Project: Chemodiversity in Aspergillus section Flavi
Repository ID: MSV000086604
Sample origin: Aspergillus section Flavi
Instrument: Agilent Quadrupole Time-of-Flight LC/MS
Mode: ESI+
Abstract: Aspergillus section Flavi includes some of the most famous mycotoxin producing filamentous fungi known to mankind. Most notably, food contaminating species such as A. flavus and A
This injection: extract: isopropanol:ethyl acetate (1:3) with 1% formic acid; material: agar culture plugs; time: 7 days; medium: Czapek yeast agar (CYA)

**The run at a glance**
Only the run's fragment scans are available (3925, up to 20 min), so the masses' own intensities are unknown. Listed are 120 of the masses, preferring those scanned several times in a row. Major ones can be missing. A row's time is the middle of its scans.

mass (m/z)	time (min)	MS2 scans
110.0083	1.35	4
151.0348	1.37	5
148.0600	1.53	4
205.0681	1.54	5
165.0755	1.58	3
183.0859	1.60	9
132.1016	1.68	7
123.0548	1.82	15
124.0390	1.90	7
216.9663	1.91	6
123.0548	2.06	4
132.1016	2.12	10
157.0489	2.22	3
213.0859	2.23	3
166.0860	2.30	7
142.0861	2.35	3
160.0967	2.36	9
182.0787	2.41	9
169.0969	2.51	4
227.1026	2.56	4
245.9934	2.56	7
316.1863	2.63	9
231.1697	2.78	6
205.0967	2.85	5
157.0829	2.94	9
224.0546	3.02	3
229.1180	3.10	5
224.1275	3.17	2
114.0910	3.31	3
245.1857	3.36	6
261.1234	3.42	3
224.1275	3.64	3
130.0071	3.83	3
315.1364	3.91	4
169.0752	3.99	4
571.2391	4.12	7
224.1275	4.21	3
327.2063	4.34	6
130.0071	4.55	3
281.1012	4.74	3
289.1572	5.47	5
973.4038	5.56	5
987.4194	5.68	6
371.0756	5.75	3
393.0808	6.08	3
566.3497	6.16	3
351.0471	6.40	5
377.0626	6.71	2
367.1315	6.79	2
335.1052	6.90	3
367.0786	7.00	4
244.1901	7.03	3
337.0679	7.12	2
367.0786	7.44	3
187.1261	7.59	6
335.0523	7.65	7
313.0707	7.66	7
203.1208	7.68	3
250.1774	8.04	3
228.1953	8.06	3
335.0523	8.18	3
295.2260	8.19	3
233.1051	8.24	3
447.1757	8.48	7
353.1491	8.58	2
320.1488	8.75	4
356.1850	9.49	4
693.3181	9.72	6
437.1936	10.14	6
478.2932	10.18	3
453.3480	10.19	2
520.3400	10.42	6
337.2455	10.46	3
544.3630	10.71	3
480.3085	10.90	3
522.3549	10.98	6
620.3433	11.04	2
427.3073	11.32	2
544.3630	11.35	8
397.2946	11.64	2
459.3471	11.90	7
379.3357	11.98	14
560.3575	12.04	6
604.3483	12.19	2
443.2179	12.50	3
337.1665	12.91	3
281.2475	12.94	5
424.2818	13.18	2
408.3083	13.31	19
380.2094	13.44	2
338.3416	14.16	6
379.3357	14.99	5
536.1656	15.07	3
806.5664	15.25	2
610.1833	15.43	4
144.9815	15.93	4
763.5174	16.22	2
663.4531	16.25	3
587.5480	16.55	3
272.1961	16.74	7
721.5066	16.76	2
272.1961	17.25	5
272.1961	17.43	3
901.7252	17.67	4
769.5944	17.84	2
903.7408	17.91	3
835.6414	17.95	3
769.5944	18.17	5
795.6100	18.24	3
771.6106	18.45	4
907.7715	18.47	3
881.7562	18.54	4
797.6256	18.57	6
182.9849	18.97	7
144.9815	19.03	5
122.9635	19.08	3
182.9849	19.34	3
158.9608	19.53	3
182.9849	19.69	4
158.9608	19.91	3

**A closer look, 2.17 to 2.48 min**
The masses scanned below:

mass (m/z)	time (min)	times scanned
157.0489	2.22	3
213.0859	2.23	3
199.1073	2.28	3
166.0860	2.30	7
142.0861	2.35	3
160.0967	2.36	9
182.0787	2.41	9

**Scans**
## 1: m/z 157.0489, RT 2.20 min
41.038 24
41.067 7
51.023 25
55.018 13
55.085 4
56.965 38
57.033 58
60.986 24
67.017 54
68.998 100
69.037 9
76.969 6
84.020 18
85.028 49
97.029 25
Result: Best ion formula, uncertain: C7H9O4+. Confidence 0.89.
Annotated peaks: 97.029 C5H5O2+ (loss of C2H4O2); 85.028 C4H5O2+ (loss of C3H4O2); 68.998 C3HO2+ (loss of C4H8O2); 67.017 C4H3O+ (loss of C3H6O3); 57.033 C3H5O+ (loss of C4H4O3); 55.018 C3H3O+ (loss of C4H6O3); 51.023 C4H3+ (loss of C3H6O4); 41.038 C3H5+ (loss of C4H4O4)
Candidates for C7H8O4 [M+H]+, with the chance of each: Epispaeropsidone, COC1=CC(=O)C2OC2C1O (0.13); 4,6-dimethoxypyran-2-one, COc1cc(OC)oc(=O)c1 (0.04); 2,6-dimethoxypyran-4-one, COc1cc(=O)cc(OC)o1 (0.04); not listed (0.79)

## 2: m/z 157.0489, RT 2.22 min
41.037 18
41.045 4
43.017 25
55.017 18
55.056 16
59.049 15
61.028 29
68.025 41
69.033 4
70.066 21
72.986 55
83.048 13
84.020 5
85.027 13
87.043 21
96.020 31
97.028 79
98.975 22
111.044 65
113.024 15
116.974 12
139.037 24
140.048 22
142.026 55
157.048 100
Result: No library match. No formula scored well. Precursor loses H2O to 139.037, CH2O2 to 111.044, C2H4O2 to 97.028, C2H2O3 to 83.048. By mass alone: 111.044 C6H7O2+, 97.028 C5H5O2+, 87.043 C4H7O2+, 61.028 C2H5O2+, 59.049 C3H7O+.

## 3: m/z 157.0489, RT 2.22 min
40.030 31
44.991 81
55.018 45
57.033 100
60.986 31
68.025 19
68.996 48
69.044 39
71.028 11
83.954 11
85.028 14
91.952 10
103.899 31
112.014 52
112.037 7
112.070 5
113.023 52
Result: Best ion formula, uncertain: C7H9O4+. This scan alone may not settle the call.

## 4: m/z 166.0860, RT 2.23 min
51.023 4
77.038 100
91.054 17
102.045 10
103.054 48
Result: [M+H]+, C9H11NO2, NC(Cc1ccccc1)C(=O)O, Phenylalanine [level 2]. Belongs to Organic acids and derivatives > Carboxylic acids and derivatives.
Annotated peaks: 103.054 C8H7+ (loss of CH5NO2); 91.054 C7H7+ benzyl/tropylium; 77.038 C6H5+ phenyl; 51.023 C4H3+ (loss of C5H9NO2)

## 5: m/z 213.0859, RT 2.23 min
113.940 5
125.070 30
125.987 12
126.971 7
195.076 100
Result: Best ion formula, uncertain: C9H13N2O4+. This scan alone may not settle the call. Confidence 0.73.
Annotated peaks: 195.076 C9H11N2O3+ (loss of H2O); 125.070 C6H9N2O+ (loss of C3H4O3)

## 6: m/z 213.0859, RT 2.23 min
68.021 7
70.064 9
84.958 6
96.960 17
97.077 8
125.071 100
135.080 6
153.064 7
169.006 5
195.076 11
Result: Tentatively O=C(O)CC1NC(=O)C2CCCN2C1=O or a related isomer (C9H12N2O4, [M+H]+). This scan alone may not settle the call. Confidence 0.50.
Annotated peaks: 195.076 C9H11N2O3+ (loss of H2O); 125.071 C6H9N2O+ (loss of C3H4O3)

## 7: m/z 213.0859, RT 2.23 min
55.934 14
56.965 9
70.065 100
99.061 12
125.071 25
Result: Best ion formula, uncertain: C9H13N2O4+. This scan alone may not settle the call. Confidence 0.78.
Annotated peaks: 125.071 C6H9N2O+ (loss of C3H4O3); 70.065 C4H8N+ (loss of C5H5NO4)

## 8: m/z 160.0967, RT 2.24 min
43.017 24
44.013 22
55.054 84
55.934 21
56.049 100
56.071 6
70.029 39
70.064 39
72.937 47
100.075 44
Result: [M+H]+ of C7H13NO3, probably C2:0 N-Acyl 5-aminovaleric acid, CC(=O)NCCCCC(=O)O. Confidence 0.71.
Annotated peaks: 100.075 C5H10NO+ (piece *CCCNC(C)=O); 70.029 C3H4NO+ (loss of C4H10O2); 56.049 C3H6N+ (loss of C4H8O3); 55.054 C4H7+ (loss of C3H7NO3); 44.013 CH2NO+ (loss of C6H12O2); 43.017 C2H3O+ (loss of C5H11NO2)
Candidates for C7H13NO3 [M+H]+, with the chance of each: C2:0 N-Acyl 5-aminovaleric acid, CC(=O)NCCCCC(=O)O (0.71); not listed (0.29)

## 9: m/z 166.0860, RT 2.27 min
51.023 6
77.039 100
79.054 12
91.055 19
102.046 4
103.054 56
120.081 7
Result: C9H11NO2, seen as [M+H]+. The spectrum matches Phenylalanine, NC(Cc1ccccc1)C(=O)O (MSI level 2). Class: Carboxylic acids and derivatives.
Annotated peaks: 120.081 C8H10N+ phenylalanine immonium; 103.054 C8H7+ (loss of CH5NO2); 91.055 C7H7+ benzyl/tropylium; 79.054 C6H7+ (piece *c1ccccc1); 77.039 C6H5+ phenyl; 51.023 C4H3+ (loss of C5H9NO2)

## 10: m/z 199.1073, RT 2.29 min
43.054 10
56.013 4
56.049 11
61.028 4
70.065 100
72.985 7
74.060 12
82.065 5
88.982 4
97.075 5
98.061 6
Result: The ion is C9H15N2O3+. Confidence 1.00. Class: Carboxylic acids and derivatives.
Annotated peaks: 97.075 C5H9N2+ (loss of C4H6O3); 82.065 C5H8N+ (loss of C4H7NO3); 74.060 C3H8NO+ (loss of C6H7NO2); 70.065 C4H8N+ (loss of C5H7NO3); 61.028 C2H5O2+ (loss of C7H10N2O); 56.049 C3H6N+ (loss of C6H9NO3); 56.013 C2H2NO+ (loss of C7H13NO2); 43.054 C3H7+ (loss of C6H8N2O3)

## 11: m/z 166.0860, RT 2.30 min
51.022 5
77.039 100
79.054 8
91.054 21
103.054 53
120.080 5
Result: Neutral formula C9H11NO2 ([M+H]+); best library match Phenylalanine, SMILES NC(Cc1ccccc1)C(=O)O. Stereochemistry is not determined. Belongs to Carboxylic acids and derivatives.
Annotated peaks: 120.080 C8H10N+ phenylalanine immonium; 103.054 C8H7+ (loss of CH5NO2); 91.054 C7H7+ benzyl/tropylium; 79.054 C6H7+ (piece *c1ccccc1); 77.039 C6H5+ phenyl; 51.022 C4H3+ (loss of C5H9NO2)

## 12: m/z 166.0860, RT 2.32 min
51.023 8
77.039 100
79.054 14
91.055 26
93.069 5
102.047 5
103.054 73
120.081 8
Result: Phenylalanine, C9H11NO2, [M+H]+, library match (level 2). SMILES NC(Cc1ccccc1)C(=O)O. (Carboxylic acids and derivatives).
Annotated peaks: 120.081 C8H10N+ phenylalanine immonium; 103.054 C8H7+ (loss of CH5NO2); 93.069 C7H9+ (piece *Cc1ccccc1); 91.055 C7H7+ benzyl/tropylium; 79.054 C6H7+ (piece *c1ccccc1); 77.039 C6H5+ phenyl; 51.023 C4H3+ (loss of C5H9NO2)

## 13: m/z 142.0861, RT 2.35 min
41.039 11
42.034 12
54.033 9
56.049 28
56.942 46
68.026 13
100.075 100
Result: The ion is C7H12NO2+. Confidence 1.00.
Annotated peaks: 100.075 C5H10NO+ (loss of C2H2O); 56.049 C3H6N+ (loss of C4H6O2); 54.033 C3H4N+ (loss of C4H8O2); 42.034 C2H4N+ (loss of C5H8O2); 41.039 C3H5+ (loss of C4H7NO2)
Candidates for C7H13NO3 [M+H-H2O]+, with the chance of each: C2:0 N-Acyl 5-aminovaleric acid, CC(=O)NCCCCC(=O)O (0.26); not listed (0.74)

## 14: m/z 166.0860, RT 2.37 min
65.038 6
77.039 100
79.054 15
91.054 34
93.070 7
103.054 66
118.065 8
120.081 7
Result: Putatively Phenylalanine (C9H11NO2, [M+H]+): NC(Cc1ccccc1)C(=O)O. Belongs to Organic acids and derivatives > Carboxylic acids and derivatives.
Annotated peaks: 120.081 C8H10N+ phenylalanine immonium; 118.065 C8H8N+ (loss of CH4O2); 103.054 C8H7+ (loss of CH5NO2); 93.070 C7H9+ (piece *Cc1ccccc1); 91.054 C7H7+ benzyl/tropylium; 79.054 C6H7+ (piece *c1ccccc1); 77.039 C6H5+ phenyl; 65.038 C5H5+ (loss of C4H7NO2)

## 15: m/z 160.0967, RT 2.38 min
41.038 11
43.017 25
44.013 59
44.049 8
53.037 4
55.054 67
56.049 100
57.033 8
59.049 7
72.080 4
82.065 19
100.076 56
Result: [M+H]+ of C7H13NO3, probably C2:0 N-Acyl 5-aminovaleric acid, CC(=O)NCCCCC(=O)O. Confidence 0.77. Class: Fatty Acyls.
Annotated peaks: 100.076 C5H10NO+ (piece *CCCNC(C)=O); 82.065 C5H8N+ (loss of C2H6O3); 72.080 C4H10N+ (loss of C3H4O3); 59.049 C3H7O+ (loss of C4H7NO2); 57.033 C3H5O+ (loss of C4H9NO2); 56.049 C3H6N+ (loss of C4H8O3); 55.054 C4H7+ (loss of C3H7NO3); 44.049 C2H6N+ (loss of C5H8O3); 44.013 CH2NO+ (loss of C6H12O2); 43.017 C2H3O+ (loss of C5H11NO2); 41.038 C3H5+ (loss of C4H9NO3)
Candidates for C7H13NO3 [M+H]+, with the chance of each: C2:0 N-Acyl 5-aminovaleric acid, CC(=O)NCCCCC(=O)O (0.77); not listed (0.23)

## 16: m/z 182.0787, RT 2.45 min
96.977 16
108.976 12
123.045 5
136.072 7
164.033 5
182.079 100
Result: This mass peaks at the same time as that of scan 8, and together they fit one molecule, C7H13NO3, as [M+H]+ there and [M+Na]+ here. That would make the ion C7H13NNaO3+.
Annotated peaks: 182.079 C7H13NNaO3+ (precursor); 136.072 C6H11NNaO+ (loss of CH2O2)
Candidates for C7H13NO3 [M+Na]+, with the chance of each: 2-methylbutyrylglycine, CCC(C)C(=O)NCC(=O)O (0.18); not listed (0.82)

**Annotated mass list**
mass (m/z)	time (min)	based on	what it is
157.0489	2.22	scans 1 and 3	tentatively C7H9O4+
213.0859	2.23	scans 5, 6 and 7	tentatively O=C(O)CC1NC(=O)C2CCCN2C1=O or an isomer, C9H12N2O4 [M+H]+
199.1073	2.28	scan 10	C9H15N2O3+
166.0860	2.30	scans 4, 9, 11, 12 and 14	putatively Phenylalanine, C9H11NO2 [M+H]+
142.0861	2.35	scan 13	C7H12NO2+
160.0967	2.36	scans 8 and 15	likely C2:0 N-Acyl 5-aminovaleric acid, C7H13NO3 [M+H]+
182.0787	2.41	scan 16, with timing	probably [M+Na]+ of the molecule that gives 160.0967 (likely C2:0 N-Acyl 5-aminovaleric acid)

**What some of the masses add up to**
- At 2.36 min, 2 masses probably come from one molecule, likely C2:0 N-Acyl 5-aminovaleric acid (C7H13NO3): 160.0967 [M+H]+ and 182.0787 [M+Na]+.